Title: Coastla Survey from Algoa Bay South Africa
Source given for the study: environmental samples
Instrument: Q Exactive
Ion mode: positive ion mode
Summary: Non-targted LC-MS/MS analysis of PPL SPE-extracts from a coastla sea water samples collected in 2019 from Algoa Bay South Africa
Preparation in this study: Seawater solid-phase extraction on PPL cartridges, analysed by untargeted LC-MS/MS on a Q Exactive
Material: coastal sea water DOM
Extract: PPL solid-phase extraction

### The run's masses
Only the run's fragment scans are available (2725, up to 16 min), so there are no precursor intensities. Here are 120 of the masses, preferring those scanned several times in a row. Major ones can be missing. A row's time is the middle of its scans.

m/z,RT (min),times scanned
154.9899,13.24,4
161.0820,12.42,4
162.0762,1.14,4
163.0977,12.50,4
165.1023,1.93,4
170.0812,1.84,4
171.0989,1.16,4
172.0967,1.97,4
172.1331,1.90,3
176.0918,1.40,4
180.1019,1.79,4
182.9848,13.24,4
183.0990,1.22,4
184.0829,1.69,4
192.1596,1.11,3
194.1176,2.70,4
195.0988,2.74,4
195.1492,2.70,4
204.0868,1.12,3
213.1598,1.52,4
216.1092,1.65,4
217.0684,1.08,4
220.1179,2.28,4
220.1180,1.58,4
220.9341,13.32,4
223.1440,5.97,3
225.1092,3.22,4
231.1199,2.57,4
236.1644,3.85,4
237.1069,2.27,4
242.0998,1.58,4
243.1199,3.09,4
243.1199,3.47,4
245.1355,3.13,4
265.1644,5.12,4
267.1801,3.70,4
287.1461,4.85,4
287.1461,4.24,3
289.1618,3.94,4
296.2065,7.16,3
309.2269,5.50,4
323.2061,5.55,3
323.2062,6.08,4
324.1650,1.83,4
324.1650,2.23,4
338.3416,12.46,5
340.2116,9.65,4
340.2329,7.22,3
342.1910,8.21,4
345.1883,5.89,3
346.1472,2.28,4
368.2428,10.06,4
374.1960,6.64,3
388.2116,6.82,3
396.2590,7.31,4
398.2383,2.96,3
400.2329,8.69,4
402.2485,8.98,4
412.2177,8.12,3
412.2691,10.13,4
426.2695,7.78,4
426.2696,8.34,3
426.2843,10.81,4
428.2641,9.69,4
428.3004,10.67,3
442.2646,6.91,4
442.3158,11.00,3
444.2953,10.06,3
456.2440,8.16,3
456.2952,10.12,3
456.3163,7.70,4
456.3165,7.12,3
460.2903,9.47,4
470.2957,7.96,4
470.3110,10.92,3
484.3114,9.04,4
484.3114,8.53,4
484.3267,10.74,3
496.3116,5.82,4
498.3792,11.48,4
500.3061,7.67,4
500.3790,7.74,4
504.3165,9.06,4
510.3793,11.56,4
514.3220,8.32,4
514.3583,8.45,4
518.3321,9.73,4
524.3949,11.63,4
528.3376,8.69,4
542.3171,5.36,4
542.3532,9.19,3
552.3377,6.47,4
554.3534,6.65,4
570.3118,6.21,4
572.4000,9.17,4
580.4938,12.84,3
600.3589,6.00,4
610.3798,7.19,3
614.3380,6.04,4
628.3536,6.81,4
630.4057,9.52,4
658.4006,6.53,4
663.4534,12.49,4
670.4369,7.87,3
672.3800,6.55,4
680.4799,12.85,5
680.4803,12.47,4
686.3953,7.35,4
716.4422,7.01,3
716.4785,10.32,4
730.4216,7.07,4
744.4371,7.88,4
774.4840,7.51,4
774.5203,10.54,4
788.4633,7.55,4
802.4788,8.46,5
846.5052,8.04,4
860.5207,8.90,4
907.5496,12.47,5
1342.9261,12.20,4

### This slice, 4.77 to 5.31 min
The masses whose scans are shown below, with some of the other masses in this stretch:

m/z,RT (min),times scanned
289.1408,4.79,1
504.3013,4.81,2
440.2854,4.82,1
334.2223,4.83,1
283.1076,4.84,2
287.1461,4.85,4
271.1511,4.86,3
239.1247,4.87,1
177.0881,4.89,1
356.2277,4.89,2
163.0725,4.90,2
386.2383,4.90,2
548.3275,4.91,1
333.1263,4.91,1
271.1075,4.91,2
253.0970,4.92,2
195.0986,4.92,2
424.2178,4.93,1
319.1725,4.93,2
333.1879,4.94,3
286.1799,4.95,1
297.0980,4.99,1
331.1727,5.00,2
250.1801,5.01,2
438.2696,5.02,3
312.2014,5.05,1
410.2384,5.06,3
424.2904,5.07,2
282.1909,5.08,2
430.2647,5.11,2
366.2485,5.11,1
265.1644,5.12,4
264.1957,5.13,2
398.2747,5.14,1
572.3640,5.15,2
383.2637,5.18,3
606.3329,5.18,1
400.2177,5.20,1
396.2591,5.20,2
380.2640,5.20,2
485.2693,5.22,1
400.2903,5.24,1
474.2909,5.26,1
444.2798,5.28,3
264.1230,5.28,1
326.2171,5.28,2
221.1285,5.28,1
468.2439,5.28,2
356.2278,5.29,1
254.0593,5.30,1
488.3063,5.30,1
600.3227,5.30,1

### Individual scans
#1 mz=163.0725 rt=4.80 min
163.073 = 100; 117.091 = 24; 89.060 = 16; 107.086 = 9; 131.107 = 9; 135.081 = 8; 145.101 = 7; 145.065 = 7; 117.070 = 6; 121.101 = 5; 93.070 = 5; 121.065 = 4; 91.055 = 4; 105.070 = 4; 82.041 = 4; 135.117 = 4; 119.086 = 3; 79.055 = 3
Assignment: Best ion formula, uncertain: C6H7N6+. Possibly formed in the source.

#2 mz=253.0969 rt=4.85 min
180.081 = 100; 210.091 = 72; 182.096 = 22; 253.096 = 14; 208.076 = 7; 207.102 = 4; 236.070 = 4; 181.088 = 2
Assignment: Tentatively Oxcarbazepine, NC(=O)N1c2ccccc2CC(=O)c2ccccc21 (C15H12N2O2, [M+H]+). Likely class: Benzazepines.
Peaks: 180.081 C13H10N+ (loss of C2H3NO2); 182.096 C13H12N+ (loss of C2HNO2); 208.076 C14H10NO+ (loss of CH3NO); 210.091 C14H12NO+ (loss of HNCO); 253.096 C15H13N2O2+ (precursor)
Candidates for C15H12N2O2 [M+H]+, with the chance of each: 0.61 Oxcarbazepine, NC(=O)N1c2ccccc2CC(=O)c2ccccc21; 0.19 Carbamazepine-10,11-epoxide, NC(=O)N1c2ccccc2C2OC2c2ccccc21; 0.20 other

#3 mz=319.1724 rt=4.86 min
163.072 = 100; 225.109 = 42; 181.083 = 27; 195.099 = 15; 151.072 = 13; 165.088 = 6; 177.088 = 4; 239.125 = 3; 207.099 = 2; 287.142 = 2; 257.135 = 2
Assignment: [M+H]+ of C11H22N6O5; a weak lead is COCN(CO)c1nc(NCO)nc(N(COC)COC)n1 or something close to it.
Peaks: 181.083 C5H13N2O5+ (loss of C6H10N4); 195.099 C6H15N2O5+ (loss of C5H8N4); 225.109 C8H13N6O2+
Candidates for C11H22N6O5 [M+H]+, with the chance of each: 0.30 COCN(CO)c1nc(NCO)nc(N(COC)COC)n1; 0.24 COCNc1nc(N(CO)COC)nc(N(CO)COC)n1; 0.46 other

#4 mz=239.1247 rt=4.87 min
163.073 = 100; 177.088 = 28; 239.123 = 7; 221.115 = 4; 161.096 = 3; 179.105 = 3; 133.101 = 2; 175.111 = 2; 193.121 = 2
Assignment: No confident formula. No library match.

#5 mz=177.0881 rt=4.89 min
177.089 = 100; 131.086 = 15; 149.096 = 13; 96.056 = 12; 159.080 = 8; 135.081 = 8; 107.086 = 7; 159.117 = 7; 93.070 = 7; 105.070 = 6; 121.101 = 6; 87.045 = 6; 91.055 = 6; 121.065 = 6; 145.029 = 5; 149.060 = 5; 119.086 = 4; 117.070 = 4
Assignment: Low-mass fragments fit 135.081 C9H11O+, 121.101 C9H13+, 121.065 C8H9O+, 107.086 C8H11+, 96.056 C4H6N3+, 93.070 C7H9+, 87.045 C4H7O2+. No confident formula. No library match.

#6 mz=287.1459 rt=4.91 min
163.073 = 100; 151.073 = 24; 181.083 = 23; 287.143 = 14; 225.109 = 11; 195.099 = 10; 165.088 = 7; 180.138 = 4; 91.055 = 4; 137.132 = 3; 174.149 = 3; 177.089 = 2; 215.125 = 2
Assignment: Best ion formula, uncertain: C12H24NaO6+. A better scan would help confirm this. Much of the strong signal is not assigned to this ion.

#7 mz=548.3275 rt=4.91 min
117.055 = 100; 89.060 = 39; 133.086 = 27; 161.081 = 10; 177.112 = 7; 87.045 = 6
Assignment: [M+NH4]+ of C23H46O13, probably COC(=O)COCCOCCOCCOCCOCCOCCOCCOCCOCCOCCO.
Peaks: 87.045 C4H7O2+; 89.060 C4H9O2+; 117.055 C5H9O3+; 133.086 C6H13O3+; 161.081 C7H13O4+; 177.112 C8H17O4+
Candidates for C23H46O13 [M+NH4]+, with the chance of each: 0.73 COC(=O)COCCOCCOCCOCCOCCOCCOCCOCCOCCOCCO; 0.04 O=C(O)CCOCCOCCOCCOCCOCCOCCOCCOCCOCCOCCO; 0.23 other

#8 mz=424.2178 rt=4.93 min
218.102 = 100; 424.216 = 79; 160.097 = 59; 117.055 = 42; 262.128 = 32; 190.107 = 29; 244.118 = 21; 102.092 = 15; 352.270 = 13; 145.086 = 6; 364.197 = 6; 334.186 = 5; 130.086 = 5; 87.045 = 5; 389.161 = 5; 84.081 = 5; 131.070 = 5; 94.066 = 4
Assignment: Best ion formula, uncertain: C18H34NO10+.
Peaks: 84.081 C5H10N+; 87.045 C4H7O2+; 94.066 C6H8N+; 102.092 C5H12NO+; 117.055 C5H9O3+; 130.086 C6H12NO2+; 131.070 C6H11O3+; 145.086 C7H13O3+; 160.097 C7H14NO3+; 190.107 C8H16NO4+; 218.102 C9H16NO5+; 244.118 C11H18NO5+ (loss of C7H16O5); 262.128 C11H20NO6+ (loss of C7H14O4); 334.186 C15H28NO7+ (loss of C3H6O3); 364.197 C16H30NO8+ (loss of C2H4O2); 424.216 C18H34NO10+ (precursor)

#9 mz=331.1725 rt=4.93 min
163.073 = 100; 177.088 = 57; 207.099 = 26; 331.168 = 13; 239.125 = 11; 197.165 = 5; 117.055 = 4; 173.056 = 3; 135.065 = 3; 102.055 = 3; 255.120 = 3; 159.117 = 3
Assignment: Best ion formula, uncertain: C12H23N6O5+.
Peaks: 163.073 C6H7N6+; 177.088 C7H9N6+; 239.125 C9H15N6O2+ (loss of C3H8O3)
Candidates, with the chance of each: 0.08 COCN(COC)c1nc(NC=O)nc(N(COC)COC)n1 as [M+H]+; 0.06 COCN(CO)c1nc(N(CO)COC)nc(N(CO)COC)n1 as [M+H-H2O]+; 0.03 COCN(CO)c1nc(N(CO)CO)nc(N(COC)COC)n1 as [M+H-H2O]+; 0.83 other

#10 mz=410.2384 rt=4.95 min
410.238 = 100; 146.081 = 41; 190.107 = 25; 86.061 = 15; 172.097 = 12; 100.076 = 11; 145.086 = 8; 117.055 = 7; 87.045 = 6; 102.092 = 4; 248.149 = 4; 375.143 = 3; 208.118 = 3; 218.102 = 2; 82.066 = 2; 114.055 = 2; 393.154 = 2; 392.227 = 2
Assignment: Low-mass fragments fit 172.097 C8H14NO3+, 146.081 C6H12NO3+, 145.086 C7H13O3+, 117.055 C5H9O3+, 102.092 C5H12NO+, 100.076 C5H10NO+. No confident formula. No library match.

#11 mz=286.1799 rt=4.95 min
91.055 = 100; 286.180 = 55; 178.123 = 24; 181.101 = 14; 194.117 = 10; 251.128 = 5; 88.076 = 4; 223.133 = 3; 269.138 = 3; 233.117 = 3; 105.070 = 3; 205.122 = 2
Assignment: Likely formula C18H23NO2 ([M+H]+, ion C18H24NO2+). Likely class: Benzene and substituted derivatives.
Peaks: 88.076 C4H10NO+ (loss of C14H14O); 91.055 C7H7+ (loss of C11H17NO2); 178.123 C11H16NO+ (loss of C7H8O); 181.101 C14H13+ (loss of C4H11NO2); 194.117 C11H16NO2+ (loss of C7H8); 286.180 C18H24NO2+ (precursor)
Candidates for C18H23NO2 [M+H]+, with the chance of each: 0.18 2-[benzyl(2-phenylmethoxyethyl)amino]ethanol, OCCN(CCOCc1ccccc1)Cc1ccccc1; 0.82 other

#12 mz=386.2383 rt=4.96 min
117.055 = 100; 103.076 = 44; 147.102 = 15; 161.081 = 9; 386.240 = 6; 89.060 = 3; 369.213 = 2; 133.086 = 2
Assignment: Tentatively COCCOCCOCCOCCOCCOCCOCC(=O)OC (C16H32O9, [M+NH4]+). Likely class: Carboxylic acids and derivatives.
Peaks: 103.076 C5H11O2+; 117.055 C5H9O3+; 147.102 C7H15O3+; 161.081 C7H13O4+; 386.240 C16H36NO9+ (precursor)
Candidates for C16H32O9 [M+NH4]+, with the chance of each: 0.68 COCCOCCOCCOCCOCCOCCOCC(=O)OC; 0.03 COCCOCCOCCOCCOCCOCCOCCC(=O)O; 0.29 other

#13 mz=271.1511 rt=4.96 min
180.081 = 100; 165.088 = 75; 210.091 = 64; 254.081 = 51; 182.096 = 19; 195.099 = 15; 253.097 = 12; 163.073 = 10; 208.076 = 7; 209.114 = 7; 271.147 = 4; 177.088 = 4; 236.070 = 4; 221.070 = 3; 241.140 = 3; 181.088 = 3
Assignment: Best ion formula, uncertain: C10H19N6O3+. This ion alone may not settle the call. Much of the strong signal is not assigned to this ion.

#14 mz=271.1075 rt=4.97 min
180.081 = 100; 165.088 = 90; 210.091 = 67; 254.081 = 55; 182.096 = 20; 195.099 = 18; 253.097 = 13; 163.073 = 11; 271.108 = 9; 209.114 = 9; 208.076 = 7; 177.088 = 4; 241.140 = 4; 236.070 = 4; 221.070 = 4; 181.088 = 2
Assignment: [M+H]+ of C15H14N2O3, probably 10,11-Dihydro-10,11-dihydroxycarbamazepine, NC(=O)N1c2ccccc2C(O)C(O)c2ccccc21. Likely class: Benzazepines.
Peaks: 180.081 C13H10N+ (loss of C2H5NO3); 182.096 C13H12N+ (loss of C2H3NO3); 208.076 C14H10NO+ (loss of CH5NO2); 210.091 C14H12NO+ (loss of CH3NO2); 253.097 C15H13N2O2+ (loss of H2O); 254.081 C15H12NO3+ (loss of NH3); 271.108 C15H15N2O3+ (precursor)
Candidates for C15H14N2O3 [M+H]+, with the chance of each: 0.76 10,11-Dihydro-10,11-dihydroxycarbamazepine, NC(=O)N1c2ccccc2C(O)C(O)c2ccccc21; 0.06 NC(=O)N1C2=CC(O)C(O)C=C2C=Cc2ccccc21; 0.18 other

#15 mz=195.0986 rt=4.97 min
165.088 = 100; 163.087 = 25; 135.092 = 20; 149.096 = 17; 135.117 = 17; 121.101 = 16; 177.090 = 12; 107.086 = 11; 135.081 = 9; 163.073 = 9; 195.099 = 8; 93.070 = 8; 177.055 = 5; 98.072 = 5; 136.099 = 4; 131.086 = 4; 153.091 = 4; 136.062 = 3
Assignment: Likely formula C11H14O3 ([M+H]+, ion C11H15O3+).

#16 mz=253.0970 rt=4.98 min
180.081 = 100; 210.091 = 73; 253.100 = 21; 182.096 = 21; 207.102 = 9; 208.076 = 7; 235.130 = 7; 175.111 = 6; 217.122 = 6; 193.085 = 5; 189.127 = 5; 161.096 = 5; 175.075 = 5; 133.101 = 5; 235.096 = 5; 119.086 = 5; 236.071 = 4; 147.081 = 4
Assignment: Appears at about the same time as scan 14, and together they fit one molecule, C15H14N2O3, as [M+H]+ there and [M+H-H2O]+ here. Going by this scan only: Tentatively Oxcarbazepine, NC(=O)N1c2ccccc2CC(=O)c2ccccc21 (C15H12N2O2, [M+H]+). Likely class: Benzazepines.
Peaks: 175.075 C11H11O2+ (loss of C4H2N2); 180.081 C13H10N+ (loss of C2H3NO2); 182.096 C13H12N+ (loss of C2HNO2); 208.076 C14H10NO+ (loss of CH3NO); 210.091 C14H12NO+ (loss of HNCO); 236.071 C15H10NO2+ (loss of NH3); 253.100 C15H13N2O2+ (precursor)
Candidates for C15H12N2O2 [M+H]+, with the chance of each: 0.57 Oxcarbazepine, NC(=O)N1c2ccccc2CC(=O)c2ccccc21; 0.19 Carbamazepine-10,11-epoxide, NC(=O)N1c2ccccc2C2OC2c2ccccc21; 0.24 other

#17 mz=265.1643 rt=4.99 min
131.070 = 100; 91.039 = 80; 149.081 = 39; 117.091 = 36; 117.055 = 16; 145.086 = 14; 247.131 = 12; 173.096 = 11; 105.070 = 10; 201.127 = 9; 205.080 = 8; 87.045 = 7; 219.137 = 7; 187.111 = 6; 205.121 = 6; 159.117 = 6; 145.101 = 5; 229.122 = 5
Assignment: Likely formula C12H24O6 ([M+H]+, ion C12H25O6+).
Peaks: 87.045 C4H7O2+ (loss of C8H18O4); 91.039 C3H7O3+ (loss of C9H18O3); 105.070 C8H9+; 117.055 C5H9O3+ (loss of C7H16O3); 117.091 C6H13O2+ (loss of C6H12O4); 131.070 C6H11O3+ (loss of C6H14O3); 145.086 C7H13O3+ (loss of C5H12O3); 145.101 C11H13+; 149.081 C6H13O4+ (loss of C6H12O2)

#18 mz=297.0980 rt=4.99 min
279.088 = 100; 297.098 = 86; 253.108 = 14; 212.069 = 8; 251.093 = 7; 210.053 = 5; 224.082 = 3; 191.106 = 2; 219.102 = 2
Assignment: Tentatively 4-Carboxynevirapine, O=C1Nc2c(C(=O)O)ccnc2N(C2CC2)c2ncccc21 (C15H12N4O3, [M+H]+).
Peaks: 251.093 C14H11N4O+ (loss of CH2O2); 253.108 C14H13N4O+ (loss of CO2); 279.088 C15H11N4O2+ (loss of H2O); 297.098 C15H13N4O3+ (precursor)
Candidates for C15H12N4O3 [M+H]+, with the chance of each: 0.57 4-Carboxynevirapine, O=C1Nc2c(C(=O)O)ccnc2N(C2CC2)c2ncccc21; 0.43 other

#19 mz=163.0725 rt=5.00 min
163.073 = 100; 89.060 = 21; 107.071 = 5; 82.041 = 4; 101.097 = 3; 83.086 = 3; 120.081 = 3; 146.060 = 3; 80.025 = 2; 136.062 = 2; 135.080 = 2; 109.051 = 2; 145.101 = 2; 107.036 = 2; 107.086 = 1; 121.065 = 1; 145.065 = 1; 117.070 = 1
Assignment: Best ion formula, uncertain: C6H7N6+. Possibly formed in the source.

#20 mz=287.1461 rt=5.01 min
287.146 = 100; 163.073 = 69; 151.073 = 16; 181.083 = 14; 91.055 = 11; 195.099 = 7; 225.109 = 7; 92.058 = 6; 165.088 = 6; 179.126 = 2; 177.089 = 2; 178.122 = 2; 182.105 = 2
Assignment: Composition C12H24NaO6+; not identified further. This ion alone may not settle the call.

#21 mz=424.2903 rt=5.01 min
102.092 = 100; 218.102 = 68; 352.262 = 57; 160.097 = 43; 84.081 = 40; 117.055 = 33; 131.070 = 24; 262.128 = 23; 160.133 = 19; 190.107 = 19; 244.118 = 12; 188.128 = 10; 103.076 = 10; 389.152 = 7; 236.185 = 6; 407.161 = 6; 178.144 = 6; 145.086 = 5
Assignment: Best ion formula, uncertain: C20H42NO8+. This ion alone may not settle the call.
Peaks: 84.081 C5H10N+; 102.092 C5H12NO+; 103.076 C5H11O2+; 117.055 C5H9O3+; 131.070 C6H11O3+; 145.086 C7H13O3+; 160.097 C7H14NO3+; 160.133 C8H18NO2+; 178.144 C8H20NO3+; 188.128 C9H18NO3+; 190.107 C8H16NO4+; 218.102 C9H16NO5+; 236.185 C11H26NO4+ (loss of C9H16O4)

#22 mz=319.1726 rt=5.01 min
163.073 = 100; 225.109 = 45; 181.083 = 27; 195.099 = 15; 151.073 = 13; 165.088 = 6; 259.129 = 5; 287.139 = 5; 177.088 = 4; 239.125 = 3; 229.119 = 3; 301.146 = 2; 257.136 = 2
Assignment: [M+H]+ of C11H22N6O5; a weak lead is COCN(CO)c1nc(NCO)nc(N(COC)COC)n1 or something close to it.
Peaks: 163.073 C6H7N6+; 165.088 C6H9N6+; 225.109 C8H13N6O2+
Candidates for C11H22N6O5 [M+H]+, with the chance of each: 0.30 COCN(CO)c1nc(NCO)nc(N(COC)COC)n1; 0.24 COCNc1nc(N(CO)COC)nc(N(CO)COC)n1; 0.46 other

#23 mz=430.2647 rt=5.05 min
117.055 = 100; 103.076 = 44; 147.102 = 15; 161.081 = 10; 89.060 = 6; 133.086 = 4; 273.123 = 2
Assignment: Tentatively COCCOCCOCCOCCOCCOCCOCCOCC(=O)OC (C18H36O10, [M+NH4]+). Likely class: Carboxylic acids and derivatives.
Peaks: 89.060 C4H9O2+; 103.076 C5H11O2+; 117.055 C5H9O3+; 133.086 C6H13O3+; 147.102 C7H15O3+; 161.081 C7H13O4+
Candidates for C18H36O10 [M+NH4]+, with the chance of each: 0.68 COCCOCCOCCOCCOCCOCCOCCOCC(=O)OC; 0.05 COCCOCCOCCOCCOCCOCCOCCOCCC(=O)O; 0.27 other

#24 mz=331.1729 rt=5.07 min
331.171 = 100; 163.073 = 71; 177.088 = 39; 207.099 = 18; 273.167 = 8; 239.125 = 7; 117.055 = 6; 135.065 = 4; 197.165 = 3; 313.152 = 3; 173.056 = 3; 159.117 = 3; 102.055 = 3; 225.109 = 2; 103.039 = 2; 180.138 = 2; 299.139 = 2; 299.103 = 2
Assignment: Best ion formula, uncertain: C12H23N6O5+. A better scan would help confirm this.
Peaks: 117.055 C5H9O3+; 135.065 C5H11O4+ (loss of C7H12N6O); 163.073 C6H7N6+; 173.056 C6H9N2O4+ (loss of C6H14N4O); 177.088 C7H9N6+; 239.125 C9H15N6O2+ (loss of C3H8O3); 273.167 C10H21N6O3+ (loss of C2H2O2); 331.171 C12H23N6O5+ (precursor)

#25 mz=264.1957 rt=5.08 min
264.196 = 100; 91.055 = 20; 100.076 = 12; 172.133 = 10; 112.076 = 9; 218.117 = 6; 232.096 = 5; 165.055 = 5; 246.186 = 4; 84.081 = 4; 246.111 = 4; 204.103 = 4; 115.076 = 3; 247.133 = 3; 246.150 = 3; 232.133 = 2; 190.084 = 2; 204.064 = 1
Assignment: Likely formula C16H25NO2 ([M+H]+, ion C16H26NO2+).
Peaks: 84.081 C5H10N+ (loss of C11H16O2); 91.055 C7H7+ (loss of C9H19NO2); 100.076 C5H10NO+ (loss of C11H16O); 112.076 C6H10NO+ (loss of C10H16O); 115.076 C6H11O2+ (loss of C10H15N); 172.133 C9H18NO2+ (loss of C7H8); 246.186 C16H24NO+ (loss of H2O); 264.196 C16H26NO2+ (precursor)

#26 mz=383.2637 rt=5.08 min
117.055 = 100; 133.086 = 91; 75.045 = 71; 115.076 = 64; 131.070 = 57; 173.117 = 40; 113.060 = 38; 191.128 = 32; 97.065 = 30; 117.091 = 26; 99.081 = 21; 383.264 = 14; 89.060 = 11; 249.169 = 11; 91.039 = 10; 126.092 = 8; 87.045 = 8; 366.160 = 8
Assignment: Likely formula C18H38O8 ([M+H]+, ion C18H39O8+).
Peaks: 75.045 C3H7O2+; 87.045 C4H7O2+; 89.060 C4H9O2+; 91.039 C3H7O3+; 97.065 C6H9O+; 99.081 C6H11O+; 113.060 C6H9O2+; 115.076 C6H11O2+; 117.055 C5H9O3+; 117.091 C6H13O2+; 131.070 C6H11O3+; 133.086 C6H13O3+; 173.117 C9H17O3+; 191.128 C9H19O4+ (loss of C9H20O4); 249.169 C12H25O5+ (loss of C6H14O3); 383.264 C18H39O8+ (precursor)

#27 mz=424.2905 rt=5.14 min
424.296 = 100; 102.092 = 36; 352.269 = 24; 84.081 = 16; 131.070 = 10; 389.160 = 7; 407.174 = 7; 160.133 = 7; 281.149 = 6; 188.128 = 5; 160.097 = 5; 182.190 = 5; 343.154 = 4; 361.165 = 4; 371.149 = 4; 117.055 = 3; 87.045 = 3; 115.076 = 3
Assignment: Low-mass fragments fit 160.133 C8H18NO2+, 160.097 C7H14NO3+, 131.070 C6H11O3+, 117.055 C5H9O3+, 115.076 C6H11O2+, 102.092 C5H12NO+. No confident formula. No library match.

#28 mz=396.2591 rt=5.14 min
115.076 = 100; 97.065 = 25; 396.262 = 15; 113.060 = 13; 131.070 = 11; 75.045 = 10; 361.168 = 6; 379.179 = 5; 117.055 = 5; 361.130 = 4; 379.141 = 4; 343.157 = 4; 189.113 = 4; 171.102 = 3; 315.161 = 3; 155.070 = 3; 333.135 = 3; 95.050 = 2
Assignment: Likely formula C18H34O8 ([M+NH4]+, ion C18H38NO8+).
Peaks: 75.045 C3H7O2+; 97.065 C6H9O+; 113.060 C6H9O2+; 115.076 C6H11O2+; 117.055 C5H9O3+; 131.070 C6H11O3+; 396.262 C18H38NO8+ (precursor)

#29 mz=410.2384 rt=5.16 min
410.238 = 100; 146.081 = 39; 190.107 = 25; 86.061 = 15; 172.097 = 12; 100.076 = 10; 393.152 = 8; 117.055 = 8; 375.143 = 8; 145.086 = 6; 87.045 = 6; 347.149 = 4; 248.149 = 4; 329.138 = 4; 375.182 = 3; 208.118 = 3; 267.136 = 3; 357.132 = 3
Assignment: Ranked ion formulas (unconfirmed): C18H36NO9+, score 0.80. Assuming C18H36NO9+: fragment formulas: 248.149 C11H22NO5+, 208.118 C8H18NO5+, 190.107 C8H16NO4+, 172.097 C8H14NO3+, 145.086 C7H13O3+, 117.055 C5H9O3+, 87.045 C4H7O2+. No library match.

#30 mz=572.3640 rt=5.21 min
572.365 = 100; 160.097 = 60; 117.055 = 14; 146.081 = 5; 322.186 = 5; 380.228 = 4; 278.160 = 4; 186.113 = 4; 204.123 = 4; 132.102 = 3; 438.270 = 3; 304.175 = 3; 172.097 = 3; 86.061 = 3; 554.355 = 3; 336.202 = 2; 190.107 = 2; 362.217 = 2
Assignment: Ranked ion formulas (unconfirmed): C26H54NO12+, score 0.88. Assuming C26H54NO12+: assigned product ions: 554.355 C26H52NO11+, 438.270 C20H40NO9+, 380.228 C17H34NO8+, 322.186 C14H28NO7+, 304.175 C14H26NO6+, 278.160 C12H24NO6+, 204.123 C9H18NO4+, 186.113 C9H16NO3+, 172.097 C8H14NO3+, 160.097 C7H14NO3+, 146.081 C6H12NO3+, 132.102 C6H14NO2+, 117.055 C5H9O3+, 86.061 C4H8NO+. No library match.

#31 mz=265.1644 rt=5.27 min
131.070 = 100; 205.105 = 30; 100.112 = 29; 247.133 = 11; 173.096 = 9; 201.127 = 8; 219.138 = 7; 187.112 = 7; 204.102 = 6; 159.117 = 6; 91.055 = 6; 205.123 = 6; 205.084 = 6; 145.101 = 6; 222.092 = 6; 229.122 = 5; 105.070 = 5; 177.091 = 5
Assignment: Likely formula C12H24O6 ([M+H]+, ion C12H25O6+).
Peaks: 91.055 C7H7+; 105.070 C8H9+; 131.070 C6H11O3+ (loss of C6H14O3); 145.101 C11H13+; 177.091 C11H13O2+
Candidates for C12H24O6 [M+H]+, with the chance of each: 0.23 18-Crown-6, C1COCCOCCOCCOCCOCCO1; 0.77 other

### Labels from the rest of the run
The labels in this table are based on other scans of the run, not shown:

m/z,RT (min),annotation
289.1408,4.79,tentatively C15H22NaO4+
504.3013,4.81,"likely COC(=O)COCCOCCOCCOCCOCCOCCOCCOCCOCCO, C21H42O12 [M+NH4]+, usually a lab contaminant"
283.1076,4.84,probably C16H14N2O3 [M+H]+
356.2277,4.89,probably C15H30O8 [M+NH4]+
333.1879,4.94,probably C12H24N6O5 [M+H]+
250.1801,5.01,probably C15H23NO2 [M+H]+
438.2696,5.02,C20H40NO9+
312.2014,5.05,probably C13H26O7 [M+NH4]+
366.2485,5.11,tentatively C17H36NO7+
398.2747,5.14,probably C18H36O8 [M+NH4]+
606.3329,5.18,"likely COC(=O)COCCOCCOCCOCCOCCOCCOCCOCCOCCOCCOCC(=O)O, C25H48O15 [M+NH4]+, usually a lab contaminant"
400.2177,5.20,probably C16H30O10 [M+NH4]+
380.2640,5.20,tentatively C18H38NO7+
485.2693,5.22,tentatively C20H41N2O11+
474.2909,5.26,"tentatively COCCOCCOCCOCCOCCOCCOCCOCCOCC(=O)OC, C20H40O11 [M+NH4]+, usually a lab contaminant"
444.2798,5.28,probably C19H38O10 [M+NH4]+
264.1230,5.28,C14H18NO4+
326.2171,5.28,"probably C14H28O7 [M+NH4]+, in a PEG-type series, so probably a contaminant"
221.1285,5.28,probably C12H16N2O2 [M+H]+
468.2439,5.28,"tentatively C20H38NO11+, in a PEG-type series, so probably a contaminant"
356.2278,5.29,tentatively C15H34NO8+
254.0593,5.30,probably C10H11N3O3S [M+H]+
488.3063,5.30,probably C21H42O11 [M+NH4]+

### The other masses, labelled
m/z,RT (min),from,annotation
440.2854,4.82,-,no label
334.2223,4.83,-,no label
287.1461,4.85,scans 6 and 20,tentatively C12H24NaO6+ (the spectrum may be mixed)
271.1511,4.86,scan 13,tentatively C10H19N6O3+ (the spectrum may be mixed)
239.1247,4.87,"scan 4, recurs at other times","no label (perhaps background, or a peak's tail)"
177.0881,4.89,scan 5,no label
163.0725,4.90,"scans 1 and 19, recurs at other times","tentatively C6H7N6+ (perhaps background, or a peak's tail)"
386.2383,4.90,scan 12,"tentatively COCCOCCOCCOCCOCCOCCOCC(=O)OC, C16H32O9 [M+NH4]+, usually a lab contaminant"
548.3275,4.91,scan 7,"likely COC(=O)COCCOCCOCCOCCOCCOCCOCCOCCOCCOCCO, C23H46O13 [M+NH4]+, usually a lab contaminant"
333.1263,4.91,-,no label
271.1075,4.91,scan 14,"likely 10,11-Dihydro-10,11-dihydroxycarbamazepine, C15H14N2O3 [M+H]+"
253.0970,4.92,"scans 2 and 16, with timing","tentatively Oxcarbazepine, C15H12N2O2 [M+H]+, though it may just be [M+H-H2O]+ of the molecule that gives 271.1075 (likely 10,11-Dihydro-10,11-dihydroxycarbamazepine)"
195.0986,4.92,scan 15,probably C11H14O3 [M+H]+
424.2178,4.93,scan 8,"tentatively C18H34NO10+, in a PEG-type series, so probably a contaminant"
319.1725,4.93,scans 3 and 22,"tentatively COCN(CO)c1nc(NCO)nc(N(COC)COC)n1 or an isomer, C11H22N6O5 [M+H]+, usually a lab contaminant"
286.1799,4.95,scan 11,probably C18H23NO2 [M+H]+
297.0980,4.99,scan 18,"tentatively 4-Carboxynevirapine, C15H12N4O3 [M+H]+"
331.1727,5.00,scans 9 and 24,tentatively C12H23N6O5+
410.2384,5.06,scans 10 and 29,no label
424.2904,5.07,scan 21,tentatively C20H42NO8+
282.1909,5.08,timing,probably [M+NH4]+ of the molecule that gives 265.1644 (C12H24O6)
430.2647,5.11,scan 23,"tentatively COCCOCCOCCOCCOCCOCCOCCOCC(=O)OC, C18H36O10 [M+NH4]+, usually a lab contaminant"
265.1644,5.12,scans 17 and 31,probably C12H24O6 [M+H]+
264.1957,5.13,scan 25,probably C16H25NO2 [M+H]+
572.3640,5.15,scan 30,no label
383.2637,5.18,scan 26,probably C18H38O8 [M+H]+
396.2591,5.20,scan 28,probably C18H34O8 [M+NH4]+
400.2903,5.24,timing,probably [M+NH4]+ of the molecule that gives 383.2637 (C18H38O8)
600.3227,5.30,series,"probably an ethoxylated polymer, in a series 44.026 Da apart in neutral mass"

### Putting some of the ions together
- At 5.12 min, 2 masses probably come from one molecule, C12H24O6: 265.1644 [M+H]+ and 282.1909 [M+NH4]+.
- At 5.18 min, 2 masses probably come from one molecule, C18H38O8: 383.2637 [M+H]+ and 400.2903 [M+NH4]+.